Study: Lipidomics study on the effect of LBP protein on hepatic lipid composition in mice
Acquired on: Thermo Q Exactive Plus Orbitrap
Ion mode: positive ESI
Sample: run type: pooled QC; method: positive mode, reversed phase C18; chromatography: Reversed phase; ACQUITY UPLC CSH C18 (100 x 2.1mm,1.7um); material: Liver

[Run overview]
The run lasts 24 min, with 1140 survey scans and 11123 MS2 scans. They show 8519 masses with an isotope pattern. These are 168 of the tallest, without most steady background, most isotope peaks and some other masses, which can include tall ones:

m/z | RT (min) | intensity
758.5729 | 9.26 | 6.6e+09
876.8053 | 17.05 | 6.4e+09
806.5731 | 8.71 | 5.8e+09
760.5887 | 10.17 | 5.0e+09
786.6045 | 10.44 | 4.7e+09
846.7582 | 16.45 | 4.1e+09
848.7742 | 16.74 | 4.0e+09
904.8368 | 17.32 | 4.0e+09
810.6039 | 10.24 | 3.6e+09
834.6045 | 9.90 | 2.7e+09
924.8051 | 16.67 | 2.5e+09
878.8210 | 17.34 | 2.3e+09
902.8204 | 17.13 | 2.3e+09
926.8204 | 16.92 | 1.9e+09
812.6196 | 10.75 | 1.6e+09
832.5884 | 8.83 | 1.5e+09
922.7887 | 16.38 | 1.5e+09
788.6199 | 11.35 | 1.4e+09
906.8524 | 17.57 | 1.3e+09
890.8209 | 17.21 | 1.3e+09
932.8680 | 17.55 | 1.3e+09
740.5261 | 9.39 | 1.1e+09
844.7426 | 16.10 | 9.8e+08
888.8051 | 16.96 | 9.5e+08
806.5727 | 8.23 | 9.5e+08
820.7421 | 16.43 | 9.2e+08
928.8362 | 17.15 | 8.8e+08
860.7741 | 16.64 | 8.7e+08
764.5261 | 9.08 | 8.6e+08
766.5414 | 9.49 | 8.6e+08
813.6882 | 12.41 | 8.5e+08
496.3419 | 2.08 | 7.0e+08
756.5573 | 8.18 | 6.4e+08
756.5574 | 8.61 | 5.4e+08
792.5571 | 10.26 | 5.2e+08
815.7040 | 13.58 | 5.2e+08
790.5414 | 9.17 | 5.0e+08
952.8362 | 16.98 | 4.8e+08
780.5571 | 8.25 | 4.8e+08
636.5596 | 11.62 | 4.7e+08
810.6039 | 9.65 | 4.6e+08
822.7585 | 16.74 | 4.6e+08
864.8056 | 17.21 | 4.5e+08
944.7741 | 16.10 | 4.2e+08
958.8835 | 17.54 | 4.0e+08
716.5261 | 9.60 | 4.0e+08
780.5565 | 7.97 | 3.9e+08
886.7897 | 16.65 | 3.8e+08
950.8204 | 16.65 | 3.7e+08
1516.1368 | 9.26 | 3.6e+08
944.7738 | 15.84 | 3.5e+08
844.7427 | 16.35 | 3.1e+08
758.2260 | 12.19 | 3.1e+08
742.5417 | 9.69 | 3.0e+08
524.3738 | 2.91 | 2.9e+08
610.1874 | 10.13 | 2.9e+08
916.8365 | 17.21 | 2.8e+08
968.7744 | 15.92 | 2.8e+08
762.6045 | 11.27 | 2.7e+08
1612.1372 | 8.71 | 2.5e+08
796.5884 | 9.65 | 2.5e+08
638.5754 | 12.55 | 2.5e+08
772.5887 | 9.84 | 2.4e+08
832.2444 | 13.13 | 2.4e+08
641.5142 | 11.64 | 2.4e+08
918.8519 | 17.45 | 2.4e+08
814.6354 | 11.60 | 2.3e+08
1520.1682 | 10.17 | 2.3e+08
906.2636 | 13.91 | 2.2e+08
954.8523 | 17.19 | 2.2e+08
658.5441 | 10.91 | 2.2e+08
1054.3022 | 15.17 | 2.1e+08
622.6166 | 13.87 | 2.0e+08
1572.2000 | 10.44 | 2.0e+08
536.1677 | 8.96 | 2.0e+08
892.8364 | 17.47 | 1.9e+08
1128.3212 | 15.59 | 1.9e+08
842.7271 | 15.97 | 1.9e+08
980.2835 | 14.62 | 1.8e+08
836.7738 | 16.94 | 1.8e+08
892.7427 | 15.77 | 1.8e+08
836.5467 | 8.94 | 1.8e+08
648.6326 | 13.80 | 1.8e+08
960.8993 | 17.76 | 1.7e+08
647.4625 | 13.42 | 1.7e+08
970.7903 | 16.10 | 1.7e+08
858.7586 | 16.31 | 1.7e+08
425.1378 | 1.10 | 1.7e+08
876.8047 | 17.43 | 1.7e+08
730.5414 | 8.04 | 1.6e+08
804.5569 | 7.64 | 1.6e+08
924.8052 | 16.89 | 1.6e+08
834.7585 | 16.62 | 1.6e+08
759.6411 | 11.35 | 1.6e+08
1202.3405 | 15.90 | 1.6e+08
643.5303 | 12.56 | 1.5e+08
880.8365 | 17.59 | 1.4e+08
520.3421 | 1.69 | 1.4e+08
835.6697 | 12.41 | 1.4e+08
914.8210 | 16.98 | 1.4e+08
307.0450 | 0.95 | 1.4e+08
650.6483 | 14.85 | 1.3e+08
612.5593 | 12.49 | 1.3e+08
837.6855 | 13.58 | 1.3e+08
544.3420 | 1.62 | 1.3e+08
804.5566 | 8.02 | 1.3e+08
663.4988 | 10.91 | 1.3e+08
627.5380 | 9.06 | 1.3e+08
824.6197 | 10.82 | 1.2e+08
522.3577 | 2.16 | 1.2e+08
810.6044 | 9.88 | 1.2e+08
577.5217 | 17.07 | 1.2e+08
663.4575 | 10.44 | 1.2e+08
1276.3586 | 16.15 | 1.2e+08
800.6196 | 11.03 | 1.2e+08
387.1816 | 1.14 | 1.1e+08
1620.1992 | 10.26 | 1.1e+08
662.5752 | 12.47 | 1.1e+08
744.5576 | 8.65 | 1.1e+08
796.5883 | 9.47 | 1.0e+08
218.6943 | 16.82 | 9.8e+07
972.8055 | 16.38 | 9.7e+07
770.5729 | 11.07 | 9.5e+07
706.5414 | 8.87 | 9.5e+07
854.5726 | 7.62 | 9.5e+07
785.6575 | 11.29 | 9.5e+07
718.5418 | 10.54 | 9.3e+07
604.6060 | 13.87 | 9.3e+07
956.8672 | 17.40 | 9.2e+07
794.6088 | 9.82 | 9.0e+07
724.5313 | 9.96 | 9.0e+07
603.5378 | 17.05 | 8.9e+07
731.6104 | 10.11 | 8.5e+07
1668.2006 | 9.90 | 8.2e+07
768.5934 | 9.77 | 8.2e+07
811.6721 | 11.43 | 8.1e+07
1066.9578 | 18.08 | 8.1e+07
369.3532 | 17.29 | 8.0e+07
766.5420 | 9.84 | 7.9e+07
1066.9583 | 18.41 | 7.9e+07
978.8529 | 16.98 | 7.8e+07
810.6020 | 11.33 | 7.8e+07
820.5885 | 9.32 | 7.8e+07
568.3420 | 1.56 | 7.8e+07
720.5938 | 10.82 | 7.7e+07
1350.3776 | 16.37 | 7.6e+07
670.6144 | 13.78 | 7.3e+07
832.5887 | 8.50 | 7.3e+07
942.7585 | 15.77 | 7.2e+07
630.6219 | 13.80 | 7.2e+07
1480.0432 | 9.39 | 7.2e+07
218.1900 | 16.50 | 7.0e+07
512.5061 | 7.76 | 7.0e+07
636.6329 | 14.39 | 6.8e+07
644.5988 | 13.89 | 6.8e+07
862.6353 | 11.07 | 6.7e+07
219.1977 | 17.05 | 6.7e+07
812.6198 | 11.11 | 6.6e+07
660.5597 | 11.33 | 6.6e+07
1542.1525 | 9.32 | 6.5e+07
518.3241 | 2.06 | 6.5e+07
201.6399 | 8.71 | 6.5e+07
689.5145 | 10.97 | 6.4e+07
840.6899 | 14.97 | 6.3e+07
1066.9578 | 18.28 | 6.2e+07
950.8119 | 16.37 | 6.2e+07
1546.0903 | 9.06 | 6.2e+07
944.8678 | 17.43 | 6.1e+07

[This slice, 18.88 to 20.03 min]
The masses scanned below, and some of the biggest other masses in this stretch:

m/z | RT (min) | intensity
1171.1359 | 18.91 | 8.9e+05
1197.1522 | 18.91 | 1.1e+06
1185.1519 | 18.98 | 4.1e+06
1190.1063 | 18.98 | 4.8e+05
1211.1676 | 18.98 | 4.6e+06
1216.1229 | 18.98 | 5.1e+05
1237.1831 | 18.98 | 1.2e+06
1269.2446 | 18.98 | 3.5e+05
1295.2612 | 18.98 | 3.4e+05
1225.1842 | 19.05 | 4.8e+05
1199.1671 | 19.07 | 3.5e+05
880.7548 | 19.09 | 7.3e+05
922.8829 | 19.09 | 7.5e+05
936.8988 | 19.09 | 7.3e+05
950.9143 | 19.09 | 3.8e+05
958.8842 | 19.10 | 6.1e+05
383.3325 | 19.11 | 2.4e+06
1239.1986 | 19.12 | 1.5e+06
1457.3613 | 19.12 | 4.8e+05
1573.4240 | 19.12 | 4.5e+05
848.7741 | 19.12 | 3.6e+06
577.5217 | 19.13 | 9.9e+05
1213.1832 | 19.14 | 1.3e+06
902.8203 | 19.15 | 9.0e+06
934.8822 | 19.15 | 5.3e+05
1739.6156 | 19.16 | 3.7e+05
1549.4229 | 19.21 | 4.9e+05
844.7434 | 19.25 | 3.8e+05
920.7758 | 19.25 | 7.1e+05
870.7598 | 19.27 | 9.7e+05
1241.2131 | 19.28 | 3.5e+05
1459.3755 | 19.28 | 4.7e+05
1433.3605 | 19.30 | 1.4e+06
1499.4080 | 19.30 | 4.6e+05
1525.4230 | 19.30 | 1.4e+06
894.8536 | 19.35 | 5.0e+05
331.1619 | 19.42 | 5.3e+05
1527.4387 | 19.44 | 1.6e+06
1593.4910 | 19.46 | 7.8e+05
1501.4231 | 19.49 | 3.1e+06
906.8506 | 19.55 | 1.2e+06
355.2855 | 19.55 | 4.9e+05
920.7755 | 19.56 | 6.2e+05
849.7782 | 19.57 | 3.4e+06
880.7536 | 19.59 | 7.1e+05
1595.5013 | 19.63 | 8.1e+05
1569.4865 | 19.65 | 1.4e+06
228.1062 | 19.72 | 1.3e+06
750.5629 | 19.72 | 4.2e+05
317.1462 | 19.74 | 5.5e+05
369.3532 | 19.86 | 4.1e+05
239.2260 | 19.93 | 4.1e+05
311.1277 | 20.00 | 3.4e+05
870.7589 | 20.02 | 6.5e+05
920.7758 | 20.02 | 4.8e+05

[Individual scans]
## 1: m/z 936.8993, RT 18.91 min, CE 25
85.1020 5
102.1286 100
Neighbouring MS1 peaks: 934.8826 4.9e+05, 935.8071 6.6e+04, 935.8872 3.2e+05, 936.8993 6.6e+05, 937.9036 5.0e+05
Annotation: Composition C59H118NO6+; not identified further. Class: Glycerolipids.
Peak assignments: m/z 85.1020 C6H13+

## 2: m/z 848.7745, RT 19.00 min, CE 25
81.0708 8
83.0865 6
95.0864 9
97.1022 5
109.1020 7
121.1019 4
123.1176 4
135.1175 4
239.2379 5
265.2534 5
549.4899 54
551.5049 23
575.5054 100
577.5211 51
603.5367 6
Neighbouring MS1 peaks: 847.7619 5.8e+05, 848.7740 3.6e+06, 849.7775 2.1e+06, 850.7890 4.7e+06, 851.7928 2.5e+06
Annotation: triacylglycerol; TG 50:2; C53H98O6; [M+NH4]+.
Peak assignments: m/z 81.0708 C6H9+; m/z 83.0865 C6H11+; m/z 95.0864 C7H11+; m/z 97.1022 C7H13+; m/z 109.1020 C8H13+; m/z 121.1019 C9H13+; m/z 123.1176 C9H15+; m/z 135.1175 C10H15+

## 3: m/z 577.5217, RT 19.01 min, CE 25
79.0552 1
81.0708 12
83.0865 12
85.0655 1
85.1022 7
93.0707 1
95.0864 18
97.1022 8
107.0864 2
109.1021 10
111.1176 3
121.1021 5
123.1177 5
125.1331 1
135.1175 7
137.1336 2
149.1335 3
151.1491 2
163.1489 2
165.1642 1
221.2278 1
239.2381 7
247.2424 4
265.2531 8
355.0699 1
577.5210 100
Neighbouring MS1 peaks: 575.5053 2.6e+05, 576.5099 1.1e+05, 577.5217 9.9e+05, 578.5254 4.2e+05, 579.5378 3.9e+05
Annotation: Composition C37H69O4+; not identified further. Class: Glycerolipids.
Peak assignments: m/z 79.0552 C6H7+; m/z 81.0708 C6H9+; m/z 83.0865 C6H11+; m/z 85.0655 C5H9O+; m/z 85.1022 C6H13+; m/z 93.0707 C7H9+; m/z 95.0864 C7H11+; m/z 97.1022 C7H13+; m/z 107.0864 C8H11+; m/z 109.1021 C8H13+; m/z 111.1176 C8H15+; m/z 121.1021 C9H13+; m/z 123.1177 C9H15+; m/z 125.1331 C9H17+; m/z 135.1175 C10H15+; m/z 137.1336 C10H17+; m/z 149.1335 C11H17+; m/z 151.1491 C11H19+; m/z 163.1489 C12H19+; m/z 221.2278 C16H29+; m/z 239.2381 C16H31O+; m/z 577.5210 precursor

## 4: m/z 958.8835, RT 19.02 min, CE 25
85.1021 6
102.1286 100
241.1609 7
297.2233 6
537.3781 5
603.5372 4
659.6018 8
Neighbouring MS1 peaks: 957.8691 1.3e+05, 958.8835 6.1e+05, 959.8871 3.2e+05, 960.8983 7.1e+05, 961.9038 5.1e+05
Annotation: Composition C59H117NNaO6+; not identified further. Another ion of the same compound would help confirm this.
Peak assignments: m/z 85.1021 C6H13+; m/z 102.1286 C6H16N+; m/z 241.1609 C17H21O+; m/z 297.2233 C21H29O+; m/z 603.5372 C37H72NaO4+; m/z 659.6018 C41H80NaO4+

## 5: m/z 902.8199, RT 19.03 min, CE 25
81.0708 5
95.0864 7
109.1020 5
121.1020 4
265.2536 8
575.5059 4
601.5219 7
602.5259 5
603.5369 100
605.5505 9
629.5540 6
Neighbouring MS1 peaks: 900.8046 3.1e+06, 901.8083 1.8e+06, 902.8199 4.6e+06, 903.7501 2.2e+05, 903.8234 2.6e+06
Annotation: Level 3: TG 54:3 | C57H104O6 | [M+NH4]+. Sum composition; the individual chains are not resolved.
Peak assignments: m/z 81.0708 C6H9+; m/z 95.0864 C7H11+; m/z 109.1020 C8H13+; m/z 121.1020 C9H13+; m/z 575.5059 C37H67O4+; m/z 601.5219 C39H69O4+; m/z 629.5540 C41H73O4+

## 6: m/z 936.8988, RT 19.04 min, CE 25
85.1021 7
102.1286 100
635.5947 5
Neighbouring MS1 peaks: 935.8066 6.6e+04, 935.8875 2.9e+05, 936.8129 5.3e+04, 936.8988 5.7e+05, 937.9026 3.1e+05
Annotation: Composition C59H118NO6+; not identified further. Class: Glycerolipids.
Peak assignments: m/z 85.1021 C6H13+

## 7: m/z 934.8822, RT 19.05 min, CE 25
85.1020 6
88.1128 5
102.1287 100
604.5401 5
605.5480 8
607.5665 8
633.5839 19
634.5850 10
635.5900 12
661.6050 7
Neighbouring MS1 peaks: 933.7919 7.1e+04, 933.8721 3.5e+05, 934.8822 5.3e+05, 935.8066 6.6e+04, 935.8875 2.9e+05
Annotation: Composition C59H116NO6+; not identified further.
Peak assignments: m/z 85.1020 C6H13+; m/z 634.5850 C40H76NO4+

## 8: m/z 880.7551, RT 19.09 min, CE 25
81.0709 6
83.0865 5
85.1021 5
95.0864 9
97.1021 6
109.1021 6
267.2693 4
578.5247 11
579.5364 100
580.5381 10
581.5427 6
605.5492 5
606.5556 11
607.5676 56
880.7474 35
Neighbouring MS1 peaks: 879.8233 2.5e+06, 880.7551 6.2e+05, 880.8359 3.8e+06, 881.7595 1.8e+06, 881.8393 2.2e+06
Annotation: Fragments with one fitting formula: 109.1021 C8H13+, 97.1021 C7H13+, 95.0864 C7H11+, 83.0865 C6H11+, 81.0709 C6H9+. Formula: undetermined. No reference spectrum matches. The spectrum may be mixed.

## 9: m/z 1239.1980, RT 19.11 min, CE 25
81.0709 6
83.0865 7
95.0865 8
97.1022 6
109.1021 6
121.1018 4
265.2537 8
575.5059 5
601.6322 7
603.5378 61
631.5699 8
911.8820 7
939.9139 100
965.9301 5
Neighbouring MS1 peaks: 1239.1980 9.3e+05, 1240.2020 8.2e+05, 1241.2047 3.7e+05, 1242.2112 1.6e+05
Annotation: Fragments with one fitting formula: 109.1021 C8H13+, 97.1022 C7H13+, 95.0865 C7H11+, 83.0865 C6H11+, 81.0709 C6H9+. Formula: undetermined. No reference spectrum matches.

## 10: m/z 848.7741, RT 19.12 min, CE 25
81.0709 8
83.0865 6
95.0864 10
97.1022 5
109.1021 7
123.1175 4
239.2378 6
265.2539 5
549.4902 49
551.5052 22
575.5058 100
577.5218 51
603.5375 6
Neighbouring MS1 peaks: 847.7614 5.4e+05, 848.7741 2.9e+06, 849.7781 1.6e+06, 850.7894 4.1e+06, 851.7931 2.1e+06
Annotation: [M+NH4]+ of TG 50:2, C53H98O6 (rule-based lipid annotation). Sum composition; the individual chains are not resolved.
Peak assignments: m/z 81.0709 C6H9+; m/z 83.0865 C6H11+; m/z 95.0864 C7H11+; m/z 97.1022 C7H13+; m/z 109.1021 C8H13+; m/z 123.1175 C9H15+; m/z 265.2539 C18H33O+; m/z 549.4902 C35H65O4+; m/z 577.5218 C37H69O4+; m/z 603.5375 C39H71O4+

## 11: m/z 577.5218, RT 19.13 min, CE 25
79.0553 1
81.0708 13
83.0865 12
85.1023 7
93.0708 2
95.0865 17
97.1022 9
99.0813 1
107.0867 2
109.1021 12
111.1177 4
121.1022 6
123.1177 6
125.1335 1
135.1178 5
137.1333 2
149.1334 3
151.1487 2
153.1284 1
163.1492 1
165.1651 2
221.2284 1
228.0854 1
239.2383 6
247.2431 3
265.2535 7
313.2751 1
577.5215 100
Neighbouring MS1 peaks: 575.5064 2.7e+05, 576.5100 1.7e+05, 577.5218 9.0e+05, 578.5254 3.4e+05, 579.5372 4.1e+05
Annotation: Composition C37H69O4+; not identified further. Class: Glycerolipids.
Peak assignments: m/z 79.0553 C6H7+; m/z 81.0708 C6H9+; m/z 83.0865 C6H11+; m/z 85.1023 C6H13+; m/z 93.0708 C7H9+; m/z 95.0865 C7H11+; m/z 97.1022 C7H13+; m/z 99.0813 C6H11O+; m/z 107.0867 C8H11+; m/z 109.1021 C8H13+; m/z 111.1177 C8H15+; m/z 121.1022 C9H13+; m/z 123.1177 C9H15+; m/z 125.1335 C9H17+; m/z 135.1178 C10H15+; m/z 137.1333 C10H17+; m/z 149.1334 C11H17+; m/z 151.1487 C11H19+; m/z 153.1284 C10H17O+; m/z 163.1492 C12H19+; m/z 165.1651 C12H21+; m/z 221.2284 C16H29+; m/z 239.2383 C16H31O+; m/z 313.2751 C19H37O3+; m/z 577.5215 precursor

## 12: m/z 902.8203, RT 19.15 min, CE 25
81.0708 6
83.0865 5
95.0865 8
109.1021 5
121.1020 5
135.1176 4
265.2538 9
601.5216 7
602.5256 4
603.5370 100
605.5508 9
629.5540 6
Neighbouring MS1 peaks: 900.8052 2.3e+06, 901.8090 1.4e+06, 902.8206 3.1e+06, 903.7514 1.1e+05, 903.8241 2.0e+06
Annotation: Lipid: TG 54:3 (C57H104O6, [M+NH4]+).
Peak assignments: m/z 81.0708 C6H9+; m/z 83.0865 C6H11+; m/z 95.0865 C7H11+; m/z 109.1021 C8H13+; m/z 121.1020 C9H13+; m/z 135.1176 C10H15+; m/z 265.2538 C18H33O+; m/z 629.5540 C41H73O4+

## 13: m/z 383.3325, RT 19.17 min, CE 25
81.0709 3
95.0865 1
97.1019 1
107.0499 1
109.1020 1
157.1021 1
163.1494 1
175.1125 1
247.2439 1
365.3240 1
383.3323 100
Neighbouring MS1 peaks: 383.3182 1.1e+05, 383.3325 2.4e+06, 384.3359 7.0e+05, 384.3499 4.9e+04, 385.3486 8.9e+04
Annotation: Composition C27H43O+; not identified further. Class: Steroids and steroid derivatives.
Peak assignments: m/z 81.0709 C6H9+; m/z 95.0865 C7H11+; m/z 97.1019 C7H13+; m/z 107.0499 C7H7O+; m/z 109.1020 C8H13+; m/z 157.1021 C12H13+; m/z 163.1494 C12H19+; m/z 175.1125 C12H15O+; m/z 247.2439 C18H31+; m/z 365.3240 C27H41+ (H2O lost); m/z 383.3323 precursor

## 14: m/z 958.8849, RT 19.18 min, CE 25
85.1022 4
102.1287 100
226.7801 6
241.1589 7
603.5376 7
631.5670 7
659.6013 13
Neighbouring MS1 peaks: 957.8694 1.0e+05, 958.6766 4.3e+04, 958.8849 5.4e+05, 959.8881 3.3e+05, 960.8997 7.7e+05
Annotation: Composition C61H116NO6+; not identified further. Class: Glycerolipids.
Peak assignments: m/z 85.1022 C6H13+; m/z 603.5376 C39H71O4+; m/z 659.6013 C43H79O4+

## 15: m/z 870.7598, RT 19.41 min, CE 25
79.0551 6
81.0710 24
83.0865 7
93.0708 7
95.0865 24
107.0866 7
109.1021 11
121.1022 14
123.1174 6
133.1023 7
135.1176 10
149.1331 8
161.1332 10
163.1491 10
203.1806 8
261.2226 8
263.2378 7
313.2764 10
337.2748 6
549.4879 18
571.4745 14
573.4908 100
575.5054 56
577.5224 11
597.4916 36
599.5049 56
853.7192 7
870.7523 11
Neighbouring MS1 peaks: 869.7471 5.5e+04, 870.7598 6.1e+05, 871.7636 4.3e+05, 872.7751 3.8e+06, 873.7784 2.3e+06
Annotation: Likely formula C55H96O6 ([M+NH4]+, ion C55H100NO6+). Class: Glycerolipids.
Peak assignments: m/z 79.0551 C6H7+; m/z 81.0710 C6H9+; m/z 83.0865 C6H11+; m/z 93.0708 C7H9+; m/z 95.0865 C7H11+; m/z 107.0866 C8H11+; m/z 109.1021 C8H13+; m/z 121.1022 C9H13+; m/z 123.1174 C9H15+; m/z 133.1023 C10H13+; m/z 135.1176 C10H15+; m/z 149.1331 C11H17+; m/z 161.1332 C12H17+; m/z 163.1491 C12H19+; m/z 203.1806 C15H23+; m/z 261.2226 C18H29O+; m/z 313.2764 C19H37O3+; m/z 573.4908 C37H65O4+; m/z 577.5224 C37H69O4+; m/z 597.4916 C39H65O4+; m/z 870.7523 precursor

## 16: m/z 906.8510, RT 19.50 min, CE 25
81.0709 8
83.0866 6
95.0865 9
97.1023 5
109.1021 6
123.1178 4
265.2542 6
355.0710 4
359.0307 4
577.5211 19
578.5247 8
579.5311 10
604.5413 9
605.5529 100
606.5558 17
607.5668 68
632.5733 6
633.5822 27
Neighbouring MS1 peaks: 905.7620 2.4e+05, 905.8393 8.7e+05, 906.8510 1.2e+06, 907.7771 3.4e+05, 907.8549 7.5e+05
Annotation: Composition C57H112NO6+; not identified further.

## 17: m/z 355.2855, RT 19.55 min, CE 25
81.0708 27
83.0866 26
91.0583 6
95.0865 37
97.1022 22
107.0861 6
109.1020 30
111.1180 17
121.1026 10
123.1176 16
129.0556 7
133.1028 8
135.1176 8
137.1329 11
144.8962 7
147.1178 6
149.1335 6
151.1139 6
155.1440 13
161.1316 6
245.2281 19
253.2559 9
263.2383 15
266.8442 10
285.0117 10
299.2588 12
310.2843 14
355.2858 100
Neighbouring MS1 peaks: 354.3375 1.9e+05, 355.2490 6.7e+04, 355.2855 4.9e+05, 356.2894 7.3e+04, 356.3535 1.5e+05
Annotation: Composition C21H39O4+; not identified further. A better scan would help confirm this.
Peak assignments: m/z 81.0708 C6H9+; m/z 83.0866 C6H11+; m/z 95.0865 C7H11+; m/z 97.1022 C7H13+; m/z 107.0861 C8H11+; m/z 109.1020 C8H13+; m/z 111.1180 C8H15+; m/z 121.1026 C9H13+; m/z 123.1176 C9H15+; m/z 129.0556 C6H9O3+; m/z 133.1028 C10H13+; m/z 135.1176 C10H15+; m/z 137.1329 C10H17+; m/z 147.1178 C11H15+; m/z 149.1335 C11H17+; m/z 151.1139 C10H15O+; m/z 155.1440 C10H19O+; m/z 245.2281 C18H29+; m/z 263.2383 C18H31O+ (C3H8O3 lost); m/z 355.2858 precursor

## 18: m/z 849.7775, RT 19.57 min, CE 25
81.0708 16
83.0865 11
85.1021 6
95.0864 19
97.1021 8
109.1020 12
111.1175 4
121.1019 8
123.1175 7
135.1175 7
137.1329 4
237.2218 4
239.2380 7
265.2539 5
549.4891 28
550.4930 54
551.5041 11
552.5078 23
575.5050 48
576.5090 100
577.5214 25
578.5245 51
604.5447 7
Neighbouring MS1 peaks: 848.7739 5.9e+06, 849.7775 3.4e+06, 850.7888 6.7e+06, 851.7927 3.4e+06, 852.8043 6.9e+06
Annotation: Composition C53H102NO6+; not identified further. The selected precursor is its M+1 isotope peak.

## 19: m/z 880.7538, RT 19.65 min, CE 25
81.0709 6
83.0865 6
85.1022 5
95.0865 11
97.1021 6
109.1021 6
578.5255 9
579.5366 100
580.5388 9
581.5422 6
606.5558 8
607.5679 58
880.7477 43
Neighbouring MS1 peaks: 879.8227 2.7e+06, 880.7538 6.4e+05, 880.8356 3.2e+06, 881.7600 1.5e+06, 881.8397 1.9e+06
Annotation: Fragments with one fitting formula: 109.1021 C8H13+, 97.1021 C7H13+, 95.0865 C7H11+, 85.1022 C6H13+, 83.0865 C6H11+, 81.0709 C6H9+. Formula: undetermined. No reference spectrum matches. The spectrum may be mixed.

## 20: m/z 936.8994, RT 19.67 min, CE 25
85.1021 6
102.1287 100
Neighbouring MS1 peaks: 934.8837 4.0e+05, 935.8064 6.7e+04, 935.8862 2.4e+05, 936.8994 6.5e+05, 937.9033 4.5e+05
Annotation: Composition C59H118NO6+; not identified further. Class: Glycerolipids.
Peak assignments: m/z 85.1021 C6H13+

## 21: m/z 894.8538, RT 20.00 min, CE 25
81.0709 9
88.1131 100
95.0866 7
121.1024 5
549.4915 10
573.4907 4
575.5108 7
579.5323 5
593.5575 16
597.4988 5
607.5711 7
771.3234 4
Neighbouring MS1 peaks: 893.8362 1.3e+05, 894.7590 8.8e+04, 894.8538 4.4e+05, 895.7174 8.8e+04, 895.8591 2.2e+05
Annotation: Composition C56H112NO6+; not identified further. Class: Glycerolipids.
Peak assignments: m/z 81.0709 C6H9+; m/z 95.0866 C7H11+; m/z 121.1024 C9H13+; m/z 593.5575 C38H73O4+; m/z 607.5711 C39H75O4+

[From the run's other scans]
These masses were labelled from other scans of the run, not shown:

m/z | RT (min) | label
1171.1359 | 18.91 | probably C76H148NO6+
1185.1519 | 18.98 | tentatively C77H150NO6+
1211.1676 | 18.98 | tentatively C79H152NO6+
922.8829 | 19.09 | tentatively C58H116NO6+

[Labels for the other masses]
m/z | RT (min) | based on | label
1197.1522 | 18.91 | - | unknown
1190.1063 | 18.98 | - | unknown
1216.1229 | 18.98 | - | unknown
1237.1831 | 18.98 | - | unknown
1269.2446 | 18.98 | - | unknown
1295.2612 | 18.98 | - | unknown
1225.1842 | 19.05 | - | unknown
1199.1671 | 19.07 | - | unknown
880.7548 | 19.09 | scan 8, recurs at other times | unknown (perhaps background, or a peak's tail)
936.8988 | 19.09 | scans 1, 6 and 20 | C59H118NO6+
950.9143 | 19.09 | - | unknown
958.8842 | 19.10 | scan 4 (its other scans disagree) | probably C59H117NNaO6+
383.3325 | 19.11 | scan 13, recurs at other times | C27H43O+ (perhaps background, or a peak's tail)
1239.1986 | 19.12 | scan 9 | unknown
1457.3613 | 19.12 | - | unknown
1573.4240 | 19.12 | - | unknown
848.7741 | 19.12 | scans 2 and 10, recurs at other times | TG 50:2, C53H98O6 [M+NH4]+ (perhaps background, or a peak's tail)
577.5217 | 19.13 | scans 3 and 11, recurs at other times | C37H69O4+ (perhaps background, or a peak's tail)
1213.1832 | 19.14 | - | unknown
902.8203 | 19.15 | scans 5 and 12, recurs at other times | TG 54:3, C57H104O6 [M+NH4]+ (perhaps background, or a peak's tail)
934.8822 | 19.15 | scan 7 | C59H116NO6+
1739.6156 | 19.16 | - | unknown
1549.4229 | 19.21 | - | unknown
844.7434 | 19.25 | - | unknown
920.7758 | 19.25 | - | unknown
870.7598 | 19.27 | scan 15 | probably C55H96O6 [M+NH4]+
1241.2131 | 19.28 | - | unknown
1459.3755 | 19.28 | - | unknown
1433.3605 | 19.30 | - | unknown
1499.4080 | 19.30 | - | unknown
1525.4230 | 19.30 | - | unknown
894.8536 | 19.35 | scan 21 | C56H112NO6+
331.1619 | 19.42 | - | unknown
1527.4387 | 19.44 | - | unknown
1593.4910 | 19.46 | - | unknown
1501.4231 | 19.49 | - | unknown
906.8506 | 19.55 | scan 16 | probably C57H112NO6+
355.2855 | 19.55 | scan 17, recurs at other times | probably C21H39O4+ (perhaps background, or a peak's tail)
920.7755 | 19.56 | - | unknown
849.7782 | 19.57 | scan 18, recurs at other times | perhaps an isotope peak of C53H102NO6+ (perhaps background, or a peak's tail)
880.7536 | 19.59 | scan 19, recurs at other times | unknown (perhaps background, or a peak's tail)
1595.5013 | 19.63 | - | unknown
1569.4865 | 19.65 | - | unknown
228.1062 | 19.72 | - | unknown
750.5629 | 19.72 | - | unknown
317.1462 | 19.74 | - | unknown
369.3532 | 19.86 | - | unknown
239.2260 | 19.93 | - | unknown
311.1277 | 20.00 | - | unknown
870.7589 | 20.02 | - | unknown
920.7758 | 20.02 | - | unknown